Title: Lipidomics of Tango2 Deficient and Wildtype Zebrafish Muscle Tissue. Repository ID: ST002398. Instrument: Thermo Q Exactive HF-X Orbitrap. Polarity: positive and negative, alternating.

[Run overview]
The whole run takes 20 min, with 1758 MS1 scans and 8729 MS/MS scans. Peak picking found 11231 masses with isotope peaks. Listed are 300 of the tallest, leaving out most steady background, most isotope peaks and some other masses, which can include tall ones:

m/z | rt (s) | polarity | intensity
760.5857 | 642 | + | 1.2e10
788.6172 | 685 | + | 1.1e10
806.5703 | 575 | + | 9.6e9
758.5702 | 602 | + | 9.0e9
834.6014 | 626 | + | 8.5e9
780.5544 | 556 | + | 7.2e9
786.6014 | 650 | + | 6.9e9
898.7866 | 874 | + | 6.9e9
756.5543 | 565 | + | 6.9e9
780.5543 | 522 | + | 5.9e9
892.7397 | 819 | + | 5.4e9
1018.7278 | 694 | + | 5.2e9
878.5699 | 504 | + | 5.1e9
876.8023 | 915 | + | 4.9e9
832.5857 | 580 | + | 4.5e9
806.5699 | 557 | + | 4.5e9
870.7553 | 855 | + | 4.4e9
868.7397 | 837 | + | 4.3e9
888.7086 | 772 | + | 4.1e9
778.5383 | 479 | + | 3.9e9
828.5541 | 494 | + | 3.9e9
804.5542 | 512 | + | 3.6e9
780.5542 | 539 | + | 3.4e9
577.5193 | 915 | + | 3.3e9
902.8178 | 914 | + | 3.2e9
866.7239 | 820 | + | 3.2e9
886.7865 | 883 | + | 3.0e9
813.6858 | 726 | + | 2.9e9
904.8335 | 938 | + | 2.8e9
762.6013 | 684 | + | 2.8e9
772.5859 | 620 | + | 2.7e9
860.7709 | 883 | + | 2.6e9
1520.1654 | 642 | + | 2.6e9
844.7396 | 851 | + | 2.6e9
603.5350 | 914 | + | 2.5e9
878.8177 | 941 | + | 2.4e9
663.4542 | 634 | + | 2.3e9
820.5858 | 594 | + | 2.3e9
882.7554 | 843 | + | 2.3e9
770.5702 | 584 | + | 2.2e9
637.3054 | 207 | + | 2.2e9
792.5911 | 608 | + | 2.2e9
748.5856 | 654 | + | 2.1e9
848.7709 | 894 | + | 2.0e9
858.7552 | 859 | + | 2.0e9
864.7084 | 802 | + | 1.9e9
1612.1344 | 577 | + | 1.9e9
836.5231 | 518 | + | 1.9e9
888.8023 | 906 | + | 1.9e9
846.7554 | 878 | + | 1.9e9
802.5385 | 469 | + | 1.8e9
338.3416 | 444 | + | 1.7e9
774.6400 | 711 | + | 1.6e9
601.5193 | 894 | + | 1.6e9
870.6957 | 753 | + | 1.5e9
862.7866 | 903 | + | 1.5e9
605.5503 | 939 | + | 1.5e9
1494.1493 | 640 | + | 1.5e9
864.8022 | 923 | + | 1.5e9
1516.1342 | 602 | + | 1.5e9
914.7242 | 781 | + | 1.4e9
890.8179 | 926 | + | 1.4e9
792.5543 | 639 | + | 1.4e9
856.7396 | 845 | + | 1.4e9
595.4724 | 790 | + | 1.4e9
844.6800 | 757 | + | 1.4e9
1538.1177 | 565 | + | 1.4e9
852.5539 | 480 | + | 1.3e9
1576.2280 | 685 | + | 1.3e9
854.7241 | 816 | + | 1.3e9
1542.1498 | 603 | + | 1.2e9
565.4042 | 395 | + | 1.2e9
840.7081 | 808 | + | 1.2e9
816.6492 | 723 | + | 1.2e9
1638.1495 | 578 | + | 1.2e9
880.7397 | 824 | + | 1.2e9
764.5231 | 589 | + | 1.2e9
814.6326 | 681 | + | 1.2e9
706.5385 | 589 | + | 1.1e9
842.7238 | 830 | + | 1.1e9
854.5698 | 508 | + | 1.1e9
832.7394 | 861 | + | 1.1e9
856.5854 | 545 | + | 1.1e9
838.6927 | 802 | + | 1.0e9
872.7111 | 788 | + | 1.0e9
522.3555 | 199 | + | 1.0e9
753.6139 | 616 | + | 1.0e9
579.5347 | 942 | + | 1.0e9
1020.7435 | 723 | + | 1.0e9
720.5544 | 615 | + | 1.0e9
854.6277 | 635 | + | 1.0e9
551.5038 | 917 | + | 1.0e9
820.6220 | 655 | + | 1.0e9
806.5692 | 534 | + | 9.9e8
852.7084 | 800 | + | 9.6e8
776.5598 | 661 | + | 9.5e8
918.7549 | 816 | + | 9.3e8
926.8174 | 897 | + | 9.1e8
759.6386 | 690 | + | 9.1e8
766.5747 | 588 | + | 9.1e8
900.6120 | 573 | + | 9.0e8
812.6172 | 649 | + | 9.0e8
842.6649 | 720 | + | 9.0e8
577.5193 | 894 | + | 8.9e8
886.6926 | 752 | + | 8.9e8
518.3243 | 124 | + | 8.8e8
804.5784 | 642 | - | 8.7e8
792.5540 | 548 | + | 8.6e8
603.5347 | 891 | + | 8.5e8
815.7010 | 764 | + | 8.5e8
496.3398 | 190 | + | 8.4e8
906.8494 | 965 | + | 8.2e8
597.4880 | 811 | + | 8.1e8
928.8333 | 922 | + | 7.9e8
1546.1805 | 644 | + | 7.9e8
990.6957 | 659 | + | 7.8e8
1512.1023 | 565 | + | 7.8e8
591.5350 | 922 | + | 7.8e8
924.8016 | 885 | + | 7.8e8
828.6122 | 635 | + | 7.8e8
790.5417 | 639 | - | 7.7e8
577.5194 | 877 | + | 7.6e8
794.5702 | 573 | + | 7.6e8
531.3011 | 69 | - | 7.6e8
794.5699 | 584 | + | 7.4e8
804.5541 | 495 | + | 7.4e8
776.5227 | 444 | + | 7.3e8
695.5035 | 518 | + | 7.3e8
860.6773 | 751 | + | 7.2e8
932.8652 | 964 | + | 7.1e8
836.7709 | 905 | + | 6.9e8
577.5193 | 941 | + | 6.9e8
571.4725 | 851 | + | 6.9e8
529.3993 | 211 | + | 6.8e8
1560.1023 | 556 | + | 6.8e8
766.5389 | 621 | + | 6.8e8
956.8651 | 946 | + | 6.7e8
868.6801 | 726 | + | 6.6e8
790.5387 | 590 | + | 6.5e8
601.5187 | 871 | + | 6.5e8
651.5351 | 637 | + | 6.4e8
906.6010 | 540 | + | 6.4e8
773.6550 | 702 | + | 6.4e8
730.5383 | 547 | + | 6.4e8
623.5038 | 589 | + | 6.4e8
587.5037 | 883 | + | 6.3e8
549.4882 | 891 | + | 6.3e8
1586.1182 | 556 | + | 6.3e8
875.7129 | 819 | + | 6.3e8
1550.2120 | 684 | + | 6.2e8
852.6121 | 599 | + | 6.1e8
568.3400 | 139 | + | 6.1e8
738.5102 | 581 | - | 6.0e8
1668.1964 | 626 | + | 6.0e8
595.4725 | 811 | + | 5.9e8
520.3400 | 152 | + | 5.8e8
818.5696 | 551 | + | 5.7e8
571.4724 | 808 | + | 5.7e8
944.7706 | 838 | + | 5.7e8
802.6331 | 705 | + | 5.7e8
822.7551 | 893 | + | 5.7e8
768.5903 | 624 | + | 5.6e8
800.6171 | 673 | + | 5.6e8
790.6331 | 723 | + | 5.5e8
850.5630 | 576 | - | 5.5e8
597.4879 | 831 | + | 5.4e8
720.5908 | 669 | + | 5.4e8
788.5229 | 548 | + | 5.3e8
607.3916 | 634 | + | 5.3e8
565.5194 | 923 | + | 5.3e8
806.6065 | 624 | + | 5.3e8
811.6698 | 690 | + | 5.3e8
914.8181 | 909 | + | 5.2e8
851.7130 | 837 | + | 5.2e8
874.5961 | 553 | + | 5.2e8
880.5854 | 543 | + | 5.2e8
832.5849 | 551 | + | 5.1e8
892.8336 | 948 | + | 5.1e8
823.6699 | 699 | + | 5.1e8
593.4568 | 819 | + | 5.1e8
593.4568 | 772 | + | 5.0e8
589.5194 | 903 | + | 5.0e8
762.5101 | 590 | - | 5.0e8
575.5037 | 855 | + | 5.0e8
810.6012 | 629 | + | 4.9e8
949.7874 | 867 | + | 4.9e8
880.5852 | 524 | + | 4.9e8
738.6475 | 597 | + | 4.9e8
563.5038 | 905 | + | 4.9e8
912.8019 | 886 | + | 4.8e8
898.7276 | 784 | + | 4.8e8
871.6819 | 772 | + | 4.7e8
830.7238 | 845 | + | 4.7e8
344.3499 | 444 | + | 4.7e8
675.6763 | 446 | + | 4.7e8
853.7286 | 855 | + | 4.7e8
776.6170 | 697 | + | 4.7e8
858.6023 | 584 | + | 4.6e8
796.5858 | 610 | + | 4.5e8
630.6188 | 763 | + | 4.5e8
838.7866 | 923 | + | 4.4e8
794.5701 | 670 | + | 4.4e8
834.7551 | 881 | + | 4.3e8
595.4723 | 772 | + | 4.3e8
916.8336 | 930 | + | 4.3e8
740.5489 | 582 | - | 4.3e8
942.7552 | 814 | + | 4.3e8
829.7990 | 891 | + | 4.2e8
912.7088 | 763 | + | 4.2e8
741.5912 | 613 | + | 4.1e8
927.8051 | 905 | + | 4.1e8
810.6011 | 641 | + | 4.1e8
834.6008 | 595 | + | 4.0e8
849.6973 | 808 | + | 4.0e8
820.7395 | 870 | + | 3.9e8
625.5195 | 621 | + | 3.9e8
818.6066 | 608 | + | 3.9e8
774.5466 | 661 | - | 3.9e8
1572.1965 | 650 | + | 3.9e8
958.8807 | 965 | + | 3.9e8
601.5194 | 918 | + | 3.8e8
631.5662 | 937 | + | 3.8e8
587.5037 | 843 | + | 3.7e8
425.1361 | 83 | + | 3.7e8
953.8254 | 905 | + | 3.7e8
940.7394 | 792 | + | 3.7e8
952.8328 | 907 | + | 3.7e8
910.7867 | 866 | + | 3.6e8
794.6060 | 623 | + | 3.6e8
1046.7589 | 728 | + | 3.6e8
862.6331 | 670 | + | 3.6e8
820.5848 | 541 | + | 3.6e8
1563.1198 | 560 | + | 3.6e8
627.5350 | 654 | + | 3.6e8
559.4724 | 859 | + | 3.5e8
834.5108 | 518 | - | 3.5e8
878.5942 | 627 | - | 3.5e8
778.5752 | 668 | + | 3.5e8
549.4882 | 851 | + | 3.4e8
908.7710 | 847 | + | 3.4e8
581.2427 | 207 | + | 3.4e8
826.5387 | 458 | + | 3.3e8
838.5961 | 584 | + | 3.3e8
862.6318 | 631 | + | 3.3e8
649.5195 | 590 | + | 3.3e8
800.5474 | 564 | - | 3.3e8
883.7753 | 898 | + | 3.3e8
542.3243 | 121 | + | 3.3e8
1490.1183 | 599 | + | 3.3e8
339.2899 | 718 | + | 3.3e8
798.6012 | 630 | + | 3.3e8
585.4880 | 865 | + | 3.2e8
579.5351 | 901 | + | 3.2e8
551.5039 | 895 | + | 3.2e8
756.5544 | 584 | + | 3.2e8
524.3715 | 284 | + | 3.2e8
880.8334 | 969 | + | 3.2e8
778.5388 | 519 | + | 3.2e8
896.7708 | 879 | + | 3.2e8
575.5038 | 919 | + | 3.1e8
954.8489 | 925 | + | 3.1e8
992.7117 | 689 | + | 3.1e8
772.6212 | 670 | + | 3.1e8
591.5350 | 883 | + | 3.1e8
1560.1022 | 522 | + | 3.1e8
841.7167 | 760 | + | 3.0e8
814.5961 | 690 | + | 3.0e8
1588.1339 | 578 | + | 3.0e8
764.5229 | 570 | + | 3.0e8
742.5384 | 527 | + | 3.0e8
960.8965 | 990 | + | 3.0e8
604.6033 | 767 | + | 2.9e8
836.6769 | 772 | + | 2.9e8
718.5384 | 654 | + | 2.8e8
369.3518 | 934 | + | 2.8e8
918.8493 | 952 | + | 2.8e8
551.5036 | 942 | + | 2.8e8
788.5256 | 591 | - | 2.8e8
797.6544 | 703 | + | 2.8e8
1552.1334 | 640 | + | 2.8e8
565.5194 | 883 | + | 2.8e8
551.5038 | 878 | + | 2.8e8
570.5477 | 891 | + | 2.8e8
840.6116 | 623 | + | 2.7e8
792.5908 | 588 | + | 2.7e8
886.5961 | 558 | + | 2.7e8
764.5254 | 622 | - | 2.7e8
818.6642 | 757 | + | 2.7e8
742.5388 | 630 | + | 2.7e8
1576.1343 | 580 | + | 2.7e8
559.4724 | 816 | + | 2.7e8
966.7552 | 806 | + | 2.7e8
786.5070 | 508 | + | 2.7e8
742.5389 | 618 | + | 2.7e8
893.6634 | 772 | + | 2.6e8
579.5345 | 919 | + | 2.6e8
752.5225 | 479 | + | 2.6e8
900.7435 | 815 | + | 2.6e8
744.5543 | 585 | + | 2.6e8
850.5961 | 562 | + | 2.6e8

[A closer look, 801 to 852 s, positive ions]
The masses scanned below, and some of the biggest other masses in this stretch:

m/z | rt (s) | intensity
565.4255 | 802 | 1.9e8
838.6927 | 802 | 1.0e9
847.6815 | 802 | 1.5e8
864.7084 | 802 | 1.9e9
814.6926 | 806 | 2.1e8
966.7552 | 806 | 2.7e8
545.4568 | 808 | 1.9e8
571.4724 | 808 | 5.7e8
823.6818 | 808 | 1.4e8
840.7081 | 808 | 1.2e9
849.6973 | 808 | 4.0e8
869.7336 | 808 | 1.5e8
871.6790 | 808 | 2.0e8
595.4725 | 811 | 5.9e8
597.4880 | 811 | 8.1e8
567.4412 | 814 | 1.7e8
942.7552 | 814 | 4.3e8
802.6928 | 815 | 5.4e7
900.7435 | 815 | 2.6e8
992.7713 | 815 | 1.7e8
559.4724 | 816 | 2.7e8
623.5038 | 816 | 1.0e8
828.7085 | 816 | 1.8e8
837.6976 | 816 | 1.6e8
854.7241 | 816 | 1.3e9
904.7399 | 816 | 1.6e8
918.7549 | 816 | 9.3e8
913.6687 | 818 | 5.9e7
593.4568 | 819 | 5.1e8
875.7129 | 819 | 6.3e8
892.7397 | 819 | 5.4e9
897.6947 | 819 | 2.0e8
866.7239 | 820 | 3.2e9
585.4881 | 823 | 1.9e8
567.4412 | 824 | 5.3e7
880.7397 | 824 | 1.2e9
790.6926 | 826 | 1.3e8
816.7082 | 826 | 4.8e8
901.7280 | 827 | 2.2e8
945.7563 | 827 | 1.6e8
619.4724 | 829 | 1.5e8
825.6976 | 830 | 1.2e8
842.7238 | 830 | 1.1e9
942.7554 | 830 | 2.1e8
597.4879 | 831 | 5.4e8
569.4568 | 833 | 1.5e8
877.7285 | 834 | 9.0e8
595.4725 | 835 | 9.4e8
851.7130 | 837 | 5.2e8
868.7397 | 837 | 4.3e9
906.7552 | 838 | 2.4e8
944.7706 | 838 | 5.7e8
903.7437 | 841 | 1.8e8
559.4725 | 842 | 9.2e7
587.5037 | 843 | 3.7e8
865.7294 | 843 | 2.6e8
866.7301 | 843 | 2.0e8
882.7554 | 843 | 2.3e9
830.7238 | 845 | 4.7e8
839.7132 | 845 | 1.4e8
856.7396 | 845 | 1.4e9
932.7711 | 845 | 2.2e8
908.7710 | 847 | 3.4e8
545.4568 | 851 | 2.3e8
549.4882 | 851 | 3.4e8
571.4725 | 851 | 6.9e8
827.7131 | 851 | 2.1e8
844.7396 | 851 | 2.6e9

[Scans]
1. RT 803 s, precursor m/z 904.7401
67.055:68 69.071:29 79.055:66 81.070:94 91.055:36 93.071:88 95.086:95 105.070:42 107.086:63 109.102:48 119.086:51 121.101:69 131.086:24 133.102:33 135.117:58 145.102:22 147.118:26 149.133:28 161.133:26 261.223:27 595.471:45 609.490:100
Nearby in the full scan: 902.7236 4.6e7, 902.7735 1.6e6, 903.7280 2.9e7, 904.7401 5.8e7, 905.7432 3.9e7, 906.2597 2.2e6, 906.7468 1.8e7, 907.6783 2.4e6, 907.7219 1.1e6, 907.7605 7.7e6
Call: Ion C58H98NO6+, likely [M+NH4]+ of C58H94O6; structure open. Estimated probability 0.97. Likely class: Glycerolipids.
Peak formulas, by exact mass:
  m/z 67.055 C5H7+
  m/z 69.071 C5H9+
  m/z 79.055 C6H7+
  m/z 81.070 C6H9+
  m/z 91.055 C7H7+
  m/z 93.071 C7H9+
  m/z 95.086 C7H11+
  m/z 105.070 C8H9+
  m/z 107.086 C8H11+
  m/z 109.102 C8H13+
  m/z 119.086 C9H11+
  m/z 121.101 C9H13+
  m/z 131.086 C10H11+
  m/z 133.102 C10H13+
  m/z 135.117 C10H15+
  m/z 145.102 C11H13+
  m/z 147.118 C11H15+
  m/z 149.133 C11H17+
  m/z 161.133 C12H17+
  m/z 261.223 C18H29O+
  m/z 609.490 C40H65O4+

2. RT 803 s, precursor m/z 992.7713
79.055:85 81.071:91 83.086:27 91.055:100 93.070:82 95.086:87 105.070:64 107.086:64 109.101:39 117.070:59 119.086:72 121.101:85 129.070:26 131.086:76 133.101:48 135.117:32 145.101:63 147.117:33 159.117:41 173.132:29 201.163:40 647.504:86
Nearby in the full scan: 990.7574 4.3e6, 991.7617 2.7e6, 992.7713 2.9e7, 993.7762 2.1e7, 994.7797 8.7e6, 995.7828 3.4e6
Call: Ion C65H102NO6+, likely [M+NH4]+ of C65H98O6; structure open. Estimated probability 0.98. Likely class: Glycerolipids.
Peak formulas, by exact mass:
  m/z 79.055 C6H7+
  m/z 81.071 C6H9+
  m/z 83.086 C6H11+
  m/z 91.055 C7H7+
  m/z 93.070 C7H9+
  m/z 95.086 C7H11+
  m/z 105.070 C8H9+
  m/z 107.086 C8H11+
  m/z 109.101 C8H13+
  m/z 117.070 C9H9+
  m/z 119.086 C9H11+
  m/z 121.101 C9H13+
  m/z 129.070 C10H9+
  m/z 131.086 C10H11+
  m/z 133.101 C10H13+
  m/z 135.117 C10H15+
  m/z 145.101 C11H13+
  m/z 147.117 C11H15+
  m/z 159.117 C12H15+
  m/z 173.132 C13H17+
  m/z 647.504 C43H67O4+

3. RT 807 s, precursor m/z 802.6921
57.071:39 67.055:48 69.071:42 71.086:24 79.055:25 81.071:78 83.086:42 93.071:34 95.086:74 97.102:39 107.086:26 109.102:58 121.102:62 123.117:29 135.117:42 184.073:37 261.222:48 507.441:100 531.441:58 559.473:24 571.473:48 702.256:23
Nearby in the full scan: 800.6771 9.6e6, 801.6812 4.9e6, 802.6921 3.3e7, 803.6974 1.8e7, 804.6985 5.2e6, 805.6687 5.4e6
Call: Level 3: TG 47:4 | C50H88O6 | [M+NH4]+. Only the total of carbons and double bonds is known.
Peak formulas, by exact mass:
  m/z 57.071 C4H9+
  m/z 67.055 C5H7+
  m/z 69.071 C5H9+
  m/z 71.086 C5H11+
  m/z 79.055 C6H7+
  m/z 81.071 C6H9+
  m/z 83.086 C6H11+
  m/z 93.071 C7H9+
  m/z 95.086 C7H11+
  m/z 97.102 C7H13+
  m/z 107.086 C8H11+
  m/z 109.102 C8H13+
  m/z 121.102 C9H13+
  m/z 123.117 C9H15+
  m/z 135.117 C10H15+
  m/z 261.222 C18H29O+
  m/z 507.441 C32H59O4+
  m/z 559.473 C36H63O4+
  m/z 571.473 C37H63O4+

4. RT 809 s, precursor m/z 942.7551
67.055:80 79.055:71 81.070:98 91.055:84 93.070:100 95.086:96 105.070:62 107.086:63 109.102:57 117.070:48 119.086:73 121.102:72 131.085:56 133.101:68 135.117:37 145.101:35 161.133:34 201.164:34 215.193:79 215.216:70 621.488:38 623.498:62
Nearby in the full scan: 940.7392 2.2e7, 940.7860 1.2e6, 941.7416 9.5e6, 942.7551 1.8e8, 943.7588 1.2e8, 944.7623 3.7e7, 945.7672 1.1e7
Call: Ion C61H100NO6+, likely [M+NH4]+ of C61H96O6; structure open. Estimated probability 0.96. Likely class: Glycerolipids.
Peak formulas, by exact mass:
  m/z 67.055 C5H7+
  m/z 79.055 C6H7+
  m/z 81.070 C6H9+
  m/z 91.055 C7H7+
  m/z 93.070 C7H9+
  m/z 95.086 C7H11+
  m/z 105.070 C8H9+
  m/z 107.086 C8H11+
  m/z 109.102 C8H13+
  m/z 117.070 C9H9+
  m/z 119.086 C9H11+
  m/z 121.102 C9H13+
  m/z 131.085 C10H11+
  m/z 133.101 C10H13+
  m/z 135.117 C10H15+
  m/z 145.101 C11H13+
  m/z 161.133 C12H17+

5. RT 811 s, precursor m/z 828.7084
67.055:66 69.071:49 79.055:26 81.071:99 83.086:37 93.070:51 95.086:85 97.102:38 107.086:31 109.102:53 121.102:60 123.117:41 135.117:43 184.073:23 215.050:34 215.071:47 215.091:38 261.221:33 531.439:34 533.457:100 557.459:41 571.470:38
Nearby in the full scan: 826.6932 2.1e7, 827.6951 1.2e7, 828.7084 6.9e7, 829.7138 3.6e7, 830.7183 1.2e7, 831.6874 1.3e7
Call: Ion C52H94NO6+, likely [M+NH4]+ of C52H90O6; structure open. Estimated probability 0.94. Likely class: Glycerolipids.
Peak formulas, by exact mass:
  m/z 67.055 C5H7+
  m/z 69.071 C5H9+
  m/z 79.055 C6H7+
  m/z 81.071 C6H9+
  m/z 83.086 C6H11+
  m/z 93.070 C7H9+
  m/z 95.086 C7H11+
  m/z 97.102 C7H13+
  m/z 107.086 C8H11+
  m/z 109.102 C8H13+
  m/z 121.102 C9H13+
  m/z 123.117 C9H15+
  m/z 135.117 C10H15+
  m/z 215.071 C13H11O3+
  m/z 533.457 C34H61O4+
  m/z 557.459 C36H61O4+

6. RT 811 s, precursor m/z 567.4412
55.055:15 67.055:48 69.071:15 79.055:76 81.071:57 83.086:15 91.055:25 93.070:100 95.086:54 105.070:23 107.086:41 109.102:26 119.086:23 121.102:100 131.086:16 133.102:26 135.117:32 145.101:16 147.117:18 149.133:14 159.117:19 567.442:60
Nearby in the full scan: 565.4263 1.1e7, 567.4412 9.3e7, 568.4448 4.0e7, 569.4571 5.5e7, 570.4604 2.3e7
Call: Composition C37H59O4+; not identified further. Estimated probability 0.99.
Peak formulas, by exact mass:
  m/z 55.055 C4H7+
  m/z 67.055 C5H7+
  m/z 69.071 C5H9+
  m/z 79.055 C6H7+
  m/z 81.071 C6H9+
  m/z 83.086 C6H11+
  m/z 91.055 C7H7+
  m/z 93.070 C7H9+
  m/z 95.086 C7H11+
  m/z 105.070 C8H9+
  m/z 107.086 C8H11+
  m/z 109.102 C8H13+
  m/z 119.086 C9H11+
  m/z 121.102 C9H13+
  m/z 131.086 C10H11+
  m/z 133.102 C10H13+
  m/z 135.117 C10H15+
  m/z 145.101 C11H13+
  m/z 147.117 C11H15+
  m/z 149.133 C11H17+
  m/z 159.117 C12H15+
  m/z 567.442 C37H59O4+ precursor

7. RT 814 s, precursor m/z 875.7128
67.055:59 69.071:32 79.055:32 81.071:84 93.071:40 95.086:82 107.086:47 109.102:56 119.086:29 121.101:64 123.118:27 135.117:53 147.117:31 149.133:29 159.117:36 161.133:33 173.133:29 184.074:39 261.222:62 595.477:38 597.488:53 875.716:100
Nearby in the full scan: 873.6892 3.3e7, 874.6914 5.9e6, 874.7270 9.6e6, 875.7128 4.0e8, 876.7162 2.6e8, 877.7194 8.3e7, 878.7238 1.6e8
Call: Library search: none. No formula scored well. Low-mass fragments fit 173.133 C13H17+, 161.133 C12H17+, 159.117 C12H15+, 149.133 C11H17+, 147.117 C11H15+, 135.117 C10H15+, 123.118 C9H15+, 121.101 C9H13+, 119.086 C9H11+, 109.102 C8H13+, 107.086 C8H11+, 95.086 C7H11+, 93.071 C7H9+, 81.071 C6H9+, 79.055 C6H7+, 69.071 C5H9+, 67.055 C5H7+.

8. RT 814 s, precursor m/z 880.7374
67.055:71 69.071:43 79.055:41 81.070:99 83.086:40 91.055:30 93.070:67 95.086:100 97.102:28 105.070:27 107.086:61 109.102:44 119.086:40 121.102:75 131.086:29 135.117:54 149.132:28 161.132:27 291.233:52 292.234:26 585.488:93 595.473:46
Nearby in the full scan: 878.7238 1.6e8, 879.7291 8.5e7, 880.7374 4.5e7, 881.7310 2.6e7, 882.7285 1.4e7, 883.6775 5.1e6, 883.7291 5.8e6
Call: Level 3: TG 53:7 | C56H94O6 | [M+NH4]+.
Peak formulas, by exact mass:
  m/z 67.055 C5H7+
  m/z 69.071 C5H9+
  m/z 79.055 C6H7+
  m/z 81.070 C6H9+
  m/z 83.086 C6H11+
  m/z 91.055 C7H7+
  m/z 93.070 C7H9+
  m/z 95.086 C7H11+
  m/z 97.102 C7H13+
  m/z 105.070 C8H9+
  m/z 107.086 C8H11+
  m/z 109.102 C8H13+
  m/z 119.086 C9H11+
  m/z 121.102 C9H13+
  m/z 131.086 C10H11+
  m/z 135.117 C10H15+
  m/z 149.132 C11H17+
  m/z 161.132 C12H17+
  m/z 291.233 C19H31O2+
  m/z 585.488 C38H65O4+
  m/z 595.473 C39H63O4+

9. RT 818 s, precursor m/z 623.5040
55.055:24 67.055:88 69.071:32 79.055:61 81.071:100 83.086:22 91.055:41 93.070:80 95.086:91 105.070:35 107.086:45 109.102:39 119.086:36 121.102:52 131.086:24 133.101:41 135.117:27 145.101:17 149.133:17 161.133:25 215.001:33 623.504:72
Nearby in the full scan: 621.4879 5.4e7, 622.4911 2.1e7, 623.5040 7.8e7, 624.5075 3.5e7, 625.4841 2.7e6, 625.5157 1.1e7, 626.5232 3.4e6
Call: Ion formula probably C41H67O4+.
Peak formulas, by exact mass:
  m/z 55.055 C4H7+
  m/z 67.055 C5H7+
  m/z 69.071 C5H9+
  m/z 79.055 C6H7+
  m/z 81.071 C6H9+
  m/z 83.086 C6H11+
  m/z 91.055 C7H7+
  m/z 93.070 C7H9+
  m/z 95.086 C7H11+
  m/z 105.070 C8H9+
  m/z 107.086 C8H11+
  m/z 109.102 C8H13+
  m/z 119.086 C9H11+
  m/z 121.102 C9H13+
  m/z 131.086 C10H11+
  m/z 133.101 C10H13+
  m/z 135.117 C10H15+
  m/z 145.101 C11H13+
  m/z 149.133 C11H17+
  m/z 161.133 C12H17+
  m/z 623.504 C41H67O4+ precursor

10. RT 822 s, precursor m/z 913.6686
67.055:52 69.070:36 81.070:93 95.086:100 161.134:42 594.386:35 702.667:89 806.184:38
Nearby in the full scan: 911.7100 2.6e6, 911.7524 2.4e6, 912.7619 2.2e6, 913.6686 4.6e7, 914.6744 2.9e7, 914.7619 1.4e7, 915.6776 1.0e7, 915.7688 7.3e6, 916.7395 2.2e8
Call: Ion formula probably C57H94KO6+.
Peak formulas, by exact mass:
  m/z 67.055 C5H7+
  m/z 69.070 C5H9+
  m/z 81.070 C6H9+
  m/z 95.086 C7H11+
  m/z 161.134 C12H17+
  m/z 594.386 C39H55KO2+•

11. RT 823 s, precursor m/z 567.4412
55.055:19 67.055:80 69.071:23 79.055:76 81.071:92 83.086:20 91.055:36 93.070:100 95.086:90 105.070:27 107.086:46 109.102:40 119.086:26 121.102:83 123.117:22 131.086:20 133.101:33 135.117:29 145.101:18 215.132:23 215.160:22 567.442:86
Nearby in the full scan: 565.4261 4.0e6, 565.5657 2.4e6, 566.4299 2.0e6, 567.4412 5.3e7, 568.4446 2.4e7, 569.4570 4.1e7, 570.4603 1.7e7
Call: Ion formula probably C37H59O4+.
Peak formulas, by exact mass:
  m/z 55.055 C4H7+
  m/z 67.055 C5H7+
  m/z 69.071 C5H9+
  m/z 79.055 C6H7+
  m/z 81.071 C6H9+
  m/z 83.086 C6H11+
  m/z 91.055 C7H7+
  m/z 93.070 C7H9+
  m/z 95.086 C7H11+
  m/z 105.070 C8H9+
  m/z 107.086 C8H11+
  m/z 109.102 C8H13+
  m/z 119.086 C9H11+
  m/z 121.102 C9H13+
  m/z 123.117 C9H15+
  m/z 131.086 C10H11+
  m/z 133.101 C10H13+
  m/z 135.117 C10H15+
  m/z 145.101 C11H13+
  m/z 567.442 C37H59O4+ precursor

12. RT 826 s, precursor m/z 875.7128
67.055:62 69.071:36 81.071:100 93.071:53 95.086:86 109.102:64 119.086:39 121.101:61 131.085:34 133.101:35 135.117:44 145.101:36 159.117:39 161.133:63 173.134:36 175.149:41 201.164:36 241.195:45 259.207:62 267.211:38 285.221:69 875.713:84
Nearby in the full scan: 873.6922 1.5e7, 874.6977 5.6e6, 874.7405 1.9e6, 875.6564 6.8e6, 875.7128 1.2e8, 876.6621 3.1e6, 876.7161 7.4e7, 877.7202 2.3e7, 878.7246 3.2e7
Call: Elutes with scan 10, and the two masses fit one molecule, C57H94O6, as [M+K]+ there and [M+H]+ here. That would make the ion C57H95O6+.
Peak formulas, by exact mass:
  m/z 67.055 C5H7+
  m/z 69.071 C5H9+
  m/z 81.071 C6H9+
  m/z 93.071 C7H9+
  m/z 95.086 C7H11+
  m/z 109.102 C8H13+
  m/z 119.086 C9H11+
  m/z 121.101 C9H13+
  m/z 131.085 C10H11+
  m/z 133.101 C10H13+
  m/z 135.117 C10H15+
  m/z 145.101 C11H13+
  m/z 159.117 C12H15+
  m/z 161.133 C12H17+
  m/z 173.134 C13H17+
  m/z 175.149 C13H19+
  m/z 201.164 C15H21+
  m/z 241.195 C18H25+
  m/z 259.207 C18H27O+
  m/z 267.211 C20H27+
  m/z 875.713 C57H95O6+ precursor

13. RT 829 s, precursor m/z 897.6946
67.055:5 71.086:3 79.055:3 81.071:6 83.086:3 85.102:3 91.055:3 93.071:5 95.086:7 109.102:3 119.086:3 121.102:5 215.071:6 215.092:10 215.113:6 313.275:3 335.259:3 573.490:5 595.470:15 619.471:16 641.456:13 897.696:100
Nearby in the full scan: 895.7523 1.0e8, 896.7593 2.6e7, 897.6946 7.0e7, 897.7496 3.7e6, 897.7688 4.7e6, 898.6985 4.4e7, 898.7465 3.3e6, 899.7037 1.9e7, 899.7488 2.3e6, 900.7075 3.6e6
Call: Appears at about the same time as scan 12, and the two masses fit one molecule, C57H94O6, as [M+H]+ there and [M+Na]+ here. That would make the ion C57H94NaO6+.
Peak formulas, by exact mass:
  m/z 67.055 C5H7+
  m/z 71.086 C5H11+
  m/z 79.055 C6H7+
  m/z 81.071 C6H9+
  m/z 83.086 C6H11+
  m/z 85.102 C6H13+
  m/z 91.055 C7H7+
  m/z 93.071 C7H9+
  m/z 95.086 C7H11+
  m/z 109.102 C8H13+
  m/z 119.086 C9H11+
  m/z 121.102 C9H13+
  m/z 215.071 C13H11O3+
  m/z 215.092 C10H15O5+
  m/z 313.275 C19H37O3+
  m/z 335.259 C21H35O3+
  m/z 573.490 C37H65O4+
  m/z 619.471 C39H64NaO4+
  m/z 641.456 C41H62NaO4+
  m/z 897.696 C57H94NaO6+ precursor

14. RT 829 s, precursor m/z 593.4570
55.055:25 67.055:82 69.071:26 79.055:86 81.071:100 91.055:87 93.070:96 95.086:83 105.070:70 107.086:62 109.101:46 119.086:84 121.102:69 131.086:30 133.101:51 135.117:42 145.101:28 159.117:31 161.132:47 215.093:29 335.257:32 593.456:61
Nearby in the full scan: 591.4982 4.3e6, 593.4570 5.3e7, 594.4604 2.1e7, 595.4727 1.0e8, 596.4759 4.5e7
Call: Ion C39H61O4+, likely [M+H-H2O]+ of C39H62O5; structure open. Estimated probability 0.80.
Peak formulas, by exact mass:
  m/z 55.055 C4H7+
  m/z 67.055 C5H7+
  m/z 69.071 C5H9+
  m/z 79.055 C6H7+
  m/z 81.071 C6H9+
  m/z 91.055 C7H7+
  m/z 93.070 C7H9+
  m/z 95.086 C7H11+
  m/z 105.070 C8H9+
  m/z 107.086 C8H11+
  m/z 109.101 C8H13+
  m/z 119.086 C9H11+
  m/z 121.102 C9H13+
  m/z 131.086 C10H11+
  m/z 133.101 C10H13+
  m/z 135.117 C10H15+
  m/z 145.101 C11H13+
  m/z 159.117 C12H15+
  m/z 161.132 C12H17+
  m/z 593.456 C39H61O4+ precursor

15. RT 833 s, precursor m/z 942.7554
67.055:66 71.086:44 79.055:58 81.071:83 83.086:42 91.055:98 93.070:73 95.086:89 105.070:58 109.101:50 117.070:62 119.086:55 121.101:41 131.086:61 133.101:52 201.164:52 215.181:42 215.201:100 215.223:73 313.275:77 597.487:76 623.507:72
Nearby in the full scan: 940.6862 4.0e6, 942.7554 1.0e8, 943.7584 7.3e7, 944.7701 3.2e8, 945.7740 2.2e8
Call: Ion C61H100NO6+, likely [M+NH4]+ of C61H96O6; structure open. Estimated probability 0.95. Likely class: Glycerolipids.
Peak formulas, by exact mass:
  m/z 67.055 C5H7+
  m/z 71.086 C5H11+
  m/z 79.055 C6H7+
  m/z 81.071 C6H9+
  m/z 83.086 C6H11+
  m/z 91.055 C7H7+
  m/z 93.070 C7H9+
  m/z 95.086 C7H11+
  m/z 105.070 C8H9+
  m/z 109.101 C8H13+
  m/z 117.070 C9H9+
  m/z 119.086 C9H11+
  m/z 121.101 C9H13+
  m/z 131.086 C10H11+
  m/z 133.101 C10H13+
  m/z 201.164 C15H21+
  m/z 215.181 C16H23+
  m/z 215.201 C13H27O2+
  m/z 313.275 C19H37O3+
  m/z 623.507 C41H67O4+

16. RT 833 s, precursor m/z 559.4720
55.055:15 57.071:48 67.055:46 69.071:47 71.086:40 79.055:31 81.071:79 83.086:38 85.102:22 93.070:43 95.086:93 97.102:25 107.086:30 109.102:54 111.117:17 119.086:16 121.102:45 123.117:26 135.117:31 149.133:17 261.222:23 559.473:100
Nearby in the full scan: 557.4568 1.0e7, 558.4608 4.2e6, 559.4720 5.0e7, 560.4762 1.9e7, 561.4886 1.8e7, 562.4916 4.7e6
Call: Ion formula probably C36H63O4+. Estimated probability 0.82.
Peak formulas, by exact mass:
  m/z 55.055 C4H7+
  m/z 57.071 C4H9+
  m/z 67.055 C5H7+
  m/z 69.071 C5H9+
  m/z 71.086 C5H11+
  m/z 79.055 C6H7+
  m/z 81.071 C6H9+
  m/z 83.086 C6H11+
  m/z 85.102 C6H13+
  m/z 93.070 C7H9+
  m/z 95.086 C7H11+
  m/z 97.102 C7H13+
  m/z 107.086 C8H11+
  m/z 109.102 C8H13+
  m/z 111.117 C8H15+
  m/z 119.086 C9H11+
  m/z 121.102 C9H13+
  m/z 123.117 C9H15+
  m/z 135.117 C10H15+
  m/z 149.133 C11H17+
  m/z 261.222 C18H29O+
  m/z 559.473 C36H63O4+ precursor

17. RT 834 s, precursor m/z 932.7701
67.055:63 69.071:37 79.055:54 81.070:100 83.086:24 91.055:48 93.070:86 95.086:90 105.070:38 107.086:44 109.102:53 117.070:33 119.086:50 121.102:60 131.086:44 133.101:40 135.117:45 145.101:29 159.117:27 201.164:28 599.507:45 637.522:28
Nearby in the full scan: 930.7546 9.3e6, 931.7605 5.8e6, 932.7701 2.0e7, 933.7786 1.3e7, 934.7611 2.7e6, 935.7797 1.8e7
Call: [M+NH4]+ of TG 57:9, C60H98O6 (rule-based lipid annotation).
Peak formulas, by exact mass:
  m/z 67.055 C5H7+
  m/z 69.071 C5H9+
  m/z 79.055 C6H7+
  m/z 81.070 C6H9+
  m/z 83.086 C6H11+
  m/z 91.055 C7H7+
  m/z 93.070 C7H9+
  m/z 95.086 C7H11+
  m/z 105.070 C8H9+
  m/z 107.086 C8H11+
  m/z 109.102 C8H13+
  m/z 117.070 C9H9+
  m/z 119.086 C9H11+
  m/z 121.102 C9H13+
  m/z 131.086 C10H11+
  m/z 133.101 C10H13+
  m/z 135.117 C10H15+
  m/z 145.101 C11H13+
  m/z 159.117 C12H15+
  m/z 201.164 C15H21+
  m/z 599.507 C39H67O4+
  m/z 637.522 C42H69O4+

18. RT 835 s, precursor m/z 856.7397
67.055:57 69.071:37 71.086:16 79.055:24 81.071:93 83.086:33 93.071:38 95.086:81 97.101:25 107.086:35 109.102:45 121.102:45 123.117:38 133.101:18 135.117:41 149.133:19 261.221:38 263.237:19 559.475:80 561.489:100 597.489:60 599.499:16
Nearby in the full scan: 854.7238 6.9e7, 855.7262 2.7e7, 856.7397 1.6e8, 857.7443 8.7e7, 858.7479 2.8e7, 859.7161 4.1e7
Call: triacylglycerol; TG 51:5; C54H94O6; [M+NH4]+.
Peak formulas, by exact mass:
  m/z 67.055 C5H7+
  m/z 69.071 C5H9+
  m/z 71.086 C5H11+
  m/z 79.055 C6H7+
  m/z 81.071 C6H9+
  m/z 83.086 C6H11+
  m/z 93.071 C7H9+
  m/z 95.086 C7H11+
  m/z 97.101 C7H13+
  m/z 107.086 C8H11+
  m/z 109.102 C8H13+
  m/z 121.102 C9H13+
  m/z 123.117 C9H15+
  m/z 133.101 C10H13+
  m/z 135.117 C10H15+
  m/z 149.133 C11H17+
  m/z 559.475 C36H63O4+
  m/z 561.489 C36H65O4+
  m/z 597.489 C39H65O4+

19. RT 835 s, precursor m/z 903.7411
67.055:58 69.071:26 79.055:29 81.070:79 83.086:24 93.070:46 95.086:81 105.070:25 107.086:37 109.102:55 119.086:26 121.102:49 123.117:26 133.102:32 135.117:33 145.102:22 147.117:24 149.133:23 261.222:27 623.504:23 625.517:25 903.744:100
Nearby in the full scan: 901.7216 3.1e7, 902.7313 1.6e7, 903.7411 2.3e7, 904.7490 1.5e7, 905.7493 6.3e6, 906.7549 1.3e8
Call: Ion formula probably C59H99O6+.
Peak formulas, by exact mass:
  m/z 67.055 C5H7+
  m/z 69.071 C5H9+
  m/z 79.055 C6H7+
  m/z 81.070 C6H9+
  m/z 83.086 C6H11+
  m/z 93.070 C7H9+
  m/z 95.086 C7H11+
  m/z 105.070 C8H9+
  m/z 107.086 C8H11+
  m/z 109.102 C8H13+
  m/z 119.086 C9H11+
  m/z 121.102 C9H13+
  m/z 123.117 C9H15+
  m/z 133.102 C10H13+
  m/z 135.117 C10H15+
  m/z 145.102 C11H13+
  m/z 147.117 C11H15+
  m/z 149.133 C11H17+
  m/z 261.222 C18H29O+
  m/z 623.504 C41H67O4+
  m/z 903.744 C59H99O6+ precursor

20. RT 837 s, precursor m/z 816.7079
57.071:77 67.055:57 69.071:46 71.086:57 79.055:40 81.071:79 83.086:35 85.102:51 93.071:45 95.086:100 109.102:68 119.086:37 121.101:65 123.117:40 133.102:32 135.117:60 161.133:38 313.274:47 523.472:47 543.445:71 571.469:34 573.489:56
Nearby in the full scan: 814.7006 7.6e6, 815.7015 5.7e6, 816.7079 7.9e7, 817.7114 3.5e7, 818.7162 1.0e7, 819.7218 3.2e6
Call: Lipid: TG 48:4 (C51H90O6, [M+NH4]+).
Peak formulas, by exact mass:
  m/z 57.071 C4H9+
  m/z 67.055 C5H7+
  m/z 69.071 C5H9+
  m/z 71.086 C5H11+
  m/z 79.055 C6H7+
  m/z 81.071 C6H9+
  m/z 83.086 C6H11+
  m/z 85.102 C6H13+
  m/z 93.071 C7H9+
  m/z 95.086 C7H11+
  m/z 109.102 C8H13+
  m/z 119.086 C9H11+
  m/z 121.101 C9H13+
  m/z 123.117 C9H15+
  m/z 133.102 C10H13+
  m/z 135.117 C10H15+
  m/z 161.133 C12H17+
  m/z 543.445 C35H59O4+
  m/z 573.489 C37H65O4+

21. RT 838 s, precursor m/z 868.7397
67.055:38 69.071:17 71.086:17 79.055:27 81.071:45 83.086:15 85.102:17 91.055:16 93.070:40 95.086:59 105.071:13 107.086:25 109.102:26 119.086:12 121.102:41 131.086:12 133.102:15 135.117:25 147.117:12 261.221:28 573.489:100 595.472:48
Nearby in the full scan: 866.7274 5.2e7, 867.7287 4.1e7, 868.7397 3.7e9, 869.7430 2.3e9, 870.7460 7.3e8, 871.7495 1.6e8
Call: Level 3: TG 52:6 | C55H94O6 | [M+NH4]+.
Peak formulas, by exact mass:
  m/z 67.055 C5H7+
  m/z 69.071 C5H9+
  m/z 71.086 C5H11+
  m/z 79.055 C6H7+
  m/z 81.071 C6H9+
  m/z 83.086 C6H11+
  m/z 85.102 C6H13+
  m/z 91.055 C7H7+
  m/z 93.070 C7H9+
  m/z 95.086 C7H11+
  m/z 105.071 C8H9+
  m/z 107.086 C8H11+
  m/z 109.102 C8H13+
  m/z 119.086 C9H11+
  m/z 121.102 C9H13+
  m/z 131.086 C10H11+
  m/z 133.102 C10H13+
  m/z 135.117 C10H15+
  m/z 147.117 C11H15+
  m/z 573.489 C37H65O4+

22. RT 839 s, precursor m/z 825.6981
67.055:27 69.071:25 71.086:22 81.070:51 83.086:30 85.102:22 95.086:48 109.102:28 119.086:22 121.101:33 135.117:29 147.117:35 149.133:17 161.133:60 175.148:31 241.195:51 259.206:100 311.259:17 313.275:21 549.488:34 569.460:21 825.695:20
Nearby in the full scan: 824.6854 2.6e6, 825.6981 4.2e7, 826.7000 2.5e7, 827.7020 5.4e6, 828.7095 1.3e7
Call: Ion C53H93O6+, likely [M+H]+ of C53H92O6; structure open. Estimated probability 0.93.
Peak formulas, by exact mass:
  m/z 67.055 C5H7+
  m/z 69.071 C5H9+
  m/z 71.086 C5H11+
  m/z 81.070 C6H9+
  m/z 83.086 C6H11+
  m/z 85.102 C6H13+
  m/z 95.086 C7H11+
  m/z 109.102 C8H13+
  m/z 119.086 C9H11+
  m/z 121.101 C9H13+
  m/z 135.117 C10H15+
  m/z 147.117 C11H15+
  m/z 149.133 C11H17+
  m/z 161.133 C12H17+
  m/z 175.148 C13H19+
  m/z 241.195 C18H25+
  m/z 259.206 C18H27O+
  m/z 311.259 C19H35O3+
  m/z 313.275 C19H37O3+
  m/z 569.460 C37H61O4+
  m/z 825.695 C53H93O6+ precursor

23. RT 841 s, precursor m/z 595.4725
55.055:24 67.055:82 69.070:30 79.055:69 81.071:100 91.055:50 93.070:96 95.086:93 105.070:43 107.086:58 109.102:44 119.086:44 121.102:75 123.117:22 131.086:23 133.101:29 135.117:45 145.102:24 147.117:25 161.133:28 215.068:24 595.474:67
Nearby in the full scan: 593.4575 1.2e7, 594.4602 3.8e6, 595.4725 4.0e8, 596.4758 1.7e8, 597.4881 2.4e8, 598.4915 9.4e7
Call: Composition C39H63O4+; not identified further. Estimated probability 1.00. Likely class: Glycerolipids.
Peak formulas, by exact mass:
  m/z 55.055 C4H7+
  m/z 67.055 C5H7+
  m/z 69.070 C5H9+
  m/z 79.055 C6H7+
  m/z 81.071 C6H9+
  m/z 91.055 C7H7+
  m/z 93.070 C7H9+
  m/z 95.086 C7H11+
  m/z 105.070 C8H9+
  m/z 107.086 C8H11+
  m/z 109.102 C8H13+
  m/z 119.086 C9H11+
  m/z 121.102 C9H13+
  m/z 123.117 C9H15+
  m/z 131.086 C10H11+
  m/z 133.101 C10H13+
  m/z 135.117 C10H15+
  m/z 145.102 C11H13+
  m/z 147.117 C11H15+
  m/z 161.133 C12H17+
  m/z 595.474 C39H63O4+ precursor

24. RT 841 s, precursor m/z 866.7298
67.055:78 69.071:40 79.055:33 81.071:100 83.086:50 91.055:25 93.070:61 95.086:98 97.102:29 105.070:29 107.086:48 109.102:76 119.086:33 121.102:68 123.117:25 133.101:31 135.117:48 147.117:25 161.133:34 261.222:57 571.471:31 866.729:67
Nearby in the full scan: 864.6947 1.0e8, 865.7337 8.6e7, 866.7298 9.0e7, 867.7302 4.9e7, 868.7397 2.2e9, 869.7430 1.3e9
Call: Ion formula probably C56H97O6+.

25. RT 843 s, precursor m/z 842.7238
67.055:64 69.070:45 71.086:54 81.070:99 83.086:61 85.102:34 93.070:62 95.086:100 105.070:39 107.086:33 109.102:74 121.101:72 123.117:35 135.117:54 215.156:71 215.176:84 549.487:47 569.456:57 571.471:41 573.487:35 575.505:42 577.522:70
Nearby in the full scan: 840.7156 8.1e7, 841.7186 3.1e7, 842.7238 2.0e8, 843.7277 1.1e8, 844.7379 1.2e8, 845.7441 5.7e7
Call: Appears at about the same time as scan 22, and together they fit one molecule, C53H92O6, as [M+H]+ there and [M+NH4]+ here. Lipid: TG 50:5 (C53H92O6, [M+NH4]+).
Peak formulas, by exact mass:
  m/z 67.055 C5H7+
  m/z 69.070 C5H9+
  m/z 71.086 C5H11+
  m/z 81.070 C6H9+
  m/z 83.086 C6H11+
  m/z 85.102 C6H13+
  m/z 93.070 C7H9+
  m/z 95.086 C7H11+
  m/z 105.070 C8H9+
  m/z 107.086 C8H11+
  m/z 109.102 C8H13+
  m/z 121.101 C9H13+
  m/z 123.117 C9H15+
  m/z 135.117 C10H15+
  m/z 575.505 C37H67O4+
  m/z 577.522 C37H69O4+

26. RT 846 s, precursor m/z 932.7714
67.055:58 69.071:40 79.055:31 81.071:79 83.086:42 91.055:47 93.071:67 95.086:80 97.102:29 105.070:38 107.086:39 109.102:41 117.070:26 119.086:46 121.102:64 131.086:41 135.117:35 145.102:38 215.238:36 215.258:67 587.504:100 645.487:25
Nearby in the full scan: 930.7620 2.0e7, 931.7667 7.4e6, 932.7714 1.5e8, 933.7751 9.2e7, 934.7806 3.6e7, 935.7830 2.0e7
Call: Ion C60H102NO6+, likely [M+NH4]+ of C60H98O6; structure open. Estimated probability 0.95. Likely class: Glycerolipids.
Peak formulas, by exact mass:
  m/z 67.055 C5H7+
  m/z 69.071 C5H9+
  m/z 79.055 C6H7+
  m/z 81.071 C6H9+
  m/z 83.086 C6H11+
  m/z 91.055 C7H7+
  m/z 93.071 C7H9+
  m/z 95.086 C7H11+
  m/z 97.102 C7H13+
  m/z 105.070 C8H9+
  m/z 107.086 C8H11+
  m/z 109.102 C8H13+
  m/z 117.070 C9H9+
  m/z 119.086 C9H11+
  m/z 121.102 C9H13+
  m/z 131.086 C10H11+
  m/z 135.117 C10H15+
  m/z 145.102 C11H13+
  m/z 215.238 C14H31O+
  m/z 587.504 C38H67O4+

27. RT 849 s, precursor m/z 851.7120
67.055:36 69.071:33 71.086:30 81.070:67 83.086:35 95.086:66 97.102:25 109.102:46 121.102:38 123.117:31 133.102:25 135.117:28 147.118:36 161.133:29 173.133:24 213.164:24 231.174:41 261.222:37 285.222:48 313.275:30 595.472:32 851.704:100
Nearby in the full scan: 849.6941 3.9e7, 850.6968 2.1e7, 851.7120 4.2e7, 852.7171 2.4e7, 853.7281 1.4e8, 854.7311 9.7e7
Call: Comes out with scan 21, and the two masses fit one molecule, C55H94O6, as [M+NH4]+ there and [M+H]+ here. Without that clue: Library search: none. No formula scored well. Low-mass fragments fit 173.133 C13H17+, 161.133 C12H17+, 147.118 C11H15+, 135.117 C10H15+, 133.102 C10H13+, 123.117 C9H15+, 121.102 C9H13+, 109.102 C8H13+, 97.102 C7H13+, 95.086 C7H11+, 83.086 C6H11+, 81.070 C6H9+, 71.086 C5H11+, 69.071 C5H9+, 67.055 C5H7+.

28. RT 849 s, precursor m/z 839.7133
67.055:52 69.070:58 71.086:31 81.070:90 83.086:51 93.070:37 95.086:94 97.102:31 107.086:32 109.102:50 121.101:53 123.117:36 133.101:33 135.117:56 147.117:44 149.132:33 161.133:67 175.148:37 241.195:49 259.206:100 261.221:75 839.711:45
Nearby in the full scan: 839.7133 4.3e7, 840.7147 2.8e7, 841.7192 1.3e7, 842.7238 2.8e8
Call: This mass peaks at the same time as that of scan 18, and together they fit one molecule, C54H94O6, as [M+NH4]+ there and [M+H]+ here. That would make the ion C54H95O6+.
Peak formulas, by exact mass:
  m/z 67.055 C5H7+
  m/z 69.070 C5H9+
  m/z 71.086 C5H11+
  m/z 81.070 C6H9+
  m/z 83.086 C6H11+
  m/z 93.070 C7H9+
  m/z 95.086 C7H11+
  m/z 97.102 C7H13+
  m/z 107.086 C8H11+
  m/z 109.102 C8H13+
  m/z 121.101 C9H13+
  m/z 123.117 C9H15+
  m/z 133.101 C10H13+
  m/z 135.117 C10H15+
  m/z 147.117 C11H15+
  m/z 149.132 C11H17+
  m/z 161.133 C12H17+
  m/z 175.148 C13H19+
  m/z 241.195 C18H25+
  m/z 839.711 C54H95O6+ precursor

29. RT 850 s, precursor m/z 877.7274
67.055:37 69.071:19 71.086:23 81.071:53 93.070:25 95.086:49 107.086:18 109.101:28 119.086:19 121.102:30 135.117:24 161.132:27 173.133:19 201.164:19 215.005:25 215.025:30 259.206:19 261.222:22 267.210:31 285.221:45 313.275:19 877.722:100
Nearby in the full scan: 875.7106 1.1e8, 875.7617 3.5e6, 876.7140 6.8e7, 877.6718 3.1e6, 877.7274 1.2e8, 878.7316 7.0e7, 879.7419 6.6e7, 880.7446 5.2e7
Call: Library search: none. No formula scored well. Low-mass fragments fit 173.133 C13H17+, 135.117 C10H15+, 121.102 C9H13+, 119.086 C9H11+, 109.101 C8H13+, 107.086 C8H11+, 95.086 C7H11+, 93.070 C7H9+, 81.071 C6H9+, 71.086 C5H11+, 69.071 C5H9+, 67.055 C5H7+.

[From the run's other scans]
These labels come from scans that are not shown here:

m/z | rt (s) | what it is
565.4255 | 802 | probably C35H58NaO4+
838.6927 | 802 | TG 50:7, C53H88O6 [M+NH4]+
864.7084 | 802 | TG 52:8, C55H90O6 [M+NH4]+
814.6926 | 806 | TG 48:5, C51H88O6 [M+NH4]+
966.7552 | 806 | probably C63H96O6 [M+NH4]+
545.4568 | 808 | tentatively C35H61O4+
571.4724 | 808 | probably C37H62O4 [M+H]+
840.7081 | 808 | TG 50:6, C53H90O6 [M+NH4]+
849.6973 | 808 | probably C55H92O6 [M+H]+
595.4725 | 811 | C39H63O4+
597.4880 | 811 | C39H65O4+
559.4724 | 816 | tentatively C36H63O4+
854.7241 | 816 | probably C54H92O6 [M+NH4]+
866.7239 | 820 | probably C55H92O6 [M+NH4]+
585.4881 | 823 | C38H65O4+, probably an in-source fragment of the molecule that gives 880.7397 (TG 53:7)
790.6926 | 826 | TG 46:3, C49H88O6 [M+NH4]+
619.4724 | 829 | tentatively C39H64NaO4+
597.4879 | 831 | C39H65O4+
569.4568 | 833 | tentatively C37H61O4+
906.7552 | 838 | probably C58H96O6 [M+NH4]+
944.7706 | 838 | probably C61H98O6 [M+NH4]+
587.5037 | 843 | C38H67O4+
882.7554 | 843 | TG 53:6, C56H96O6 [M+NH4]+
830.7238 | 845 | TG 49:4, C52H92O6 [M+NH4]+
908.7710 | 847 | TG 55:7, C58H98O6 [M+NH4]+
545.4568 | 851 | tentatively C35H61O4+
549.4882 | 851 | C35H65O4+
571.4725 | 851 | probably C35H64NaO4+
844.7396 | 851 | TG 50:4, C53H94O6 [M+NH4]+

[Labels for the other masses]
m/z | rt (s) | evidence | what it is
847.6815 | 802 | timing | probably [M+H]+ of the molecule that gives 864.7084 (TG 52:8)
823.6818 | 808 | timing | probably [M+H]+ of the molecule that gives 840.7081 (TG 50:6)
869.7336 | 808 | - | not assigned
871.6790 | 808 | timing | probably [M+Na]+ of the molecule that gives 849.6973 (C55H92O6)
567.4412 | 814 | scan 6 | C37H59O4+
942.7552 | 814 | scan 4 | probably C61H96O6 [M+NH4]+
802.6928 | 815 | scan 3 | TG 47:4, C50H88O6 [M+NH4]+
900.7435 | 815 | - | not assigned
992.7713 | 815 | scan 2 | probably C65H98O6 [M+NH4]+
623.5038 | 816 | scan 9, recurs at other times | tentatively C41H67O4+ (perhaps background, or a peak's tail)
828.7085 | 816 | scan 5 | probably C52H90O6 [M+NH4]+
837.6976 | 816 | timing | probably [M+H]+ of the molecule that gives 854.7241 (C54H92O6)
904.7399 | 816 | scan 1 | probably C58H94O6 [M+NH4]+
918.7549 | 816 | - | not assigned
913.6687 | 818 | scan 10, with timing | probably [M+K]+ of the molecule that gives 875.7129 (C57H94O6)
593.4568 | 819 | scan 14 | probably C39H62O5 [M+H-H2O]+
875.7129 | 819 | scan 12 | probably C57H94O6 [M+H]+
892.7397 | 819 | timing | probably [M+NH4]+ of the molecule that gives 875.7129 (C57H94O6)
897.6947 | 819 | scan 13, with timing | probably [M+Na]+ of the molecule that gives 875.7129 (C57H94O6)
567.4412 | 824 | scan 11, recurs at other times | tentatively C37H59O4+ (perhaps background, or a peak's tail)
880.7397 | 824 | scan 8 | TG 53:7, C56H94O6 [M+NH4]+
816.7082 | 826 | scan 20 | TG 48:4, C51H90O6 [M+NH4]+
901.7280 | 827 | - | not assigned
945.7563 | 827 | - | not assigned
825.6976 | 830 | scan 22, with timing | probably [M+H]+ of the molecule that gives 842.7238 (TG 50:5)
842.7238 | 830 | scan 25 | TG 50:5, C53H92O6 [M+NH4]+
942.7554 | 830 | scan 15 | probably C61H96O6 [M+NH4]+
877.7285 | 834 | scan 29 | not assigned
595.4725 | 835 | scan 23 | C39H63O4+
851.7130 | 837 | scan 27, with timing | probably [M+H]+ of the molecule that gives 868.7397 (TG 52:6)
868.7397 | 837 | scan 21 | TG 52:6, C55H94O6 [M+NH4]+
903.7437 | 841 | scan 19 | tentatively C59H99O6+
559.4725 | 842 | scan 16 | tentatively C36H63O4+
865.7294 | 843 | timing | probably [M+H]+ of the molecule that gives 882.7554 (TG 53:6)
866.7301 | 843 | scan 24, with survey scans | probably an isotope peak of 865.7294
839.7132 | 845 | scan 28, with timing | probably [M+H]+ of the molecule that gives 856.7396 (TG 51:5)
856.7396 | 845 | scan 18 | TG 51:5, C54H94O6 [M+NH4]+
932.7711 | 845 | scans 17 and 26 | TG 57:9, C60H98O6 [M+NH4]+
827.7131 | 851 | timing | probably [M+H]+ of the molecule that gives 844.7396 (TG 50:4)

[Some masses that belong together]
- At 802 s, 2 masses probably come from one molecule, TG 52:8 (C55H90O6): 864.7084 [M+NH4]+ and 847.6815 [M+H]+.
- At 808 s, 2 masses probably come from one molecule, TG 50:6 (C53H90O6): 840.7081 [M+NH4]+ and 823.6818 [M+H]+.
- At 808 s, 2 masses probably come from one molecule, C55H92O6: 849.6973 [M+H]+ and 871.6790 [M+Na]+.
- At 816 s, 2 masses probably come from one molecule, C54H92O6: 854.7241 [M+NH4]+ and 837.6976 [M+H]+.
- At 819 s, 4 masses probably come from one molecule, C57H94O6: 875.7129 [M+H]+, 897.6947 [M+Na]+, 892.7397 [M+NH4]+ and 913.6687 [M+K]+.
- At 824 s, 2 masses probably come from one molecule, TG 53:7 (C56H94O6): 880.7397 [M+NH4]+ and 585.4881 fragment.
- At 830 s, 2 masses probably come from one molecule, TG 50:5 (C53H92O6): 842.7238 [M+NH4]+ and 825.6976 [M+H]+.
- At 837 s, 2 masses probably come from one molecule, TG 52:6 (C55H94O6): 868.7397 [M+NH4]+ and 851.7130 [M+H]+.
- At 843 s, 2 masses probably come from one molecule, TG 53:6 (C56H96O6): 882.7554 [M+NH4]+ and 865.7294 [M+H]+.
- At 845 s, 2 masses probably come from one molecule, TG 51:5 (C54H94O6): 856.7396 [M+NH4]+ and 839.7132 [M+H]+.
- At 851 s, 2 masses probably come from one molecule, TG 50:4 (C53H94O6): 844.7396 [M+NH4]+ and 827.7131 [M+H]+.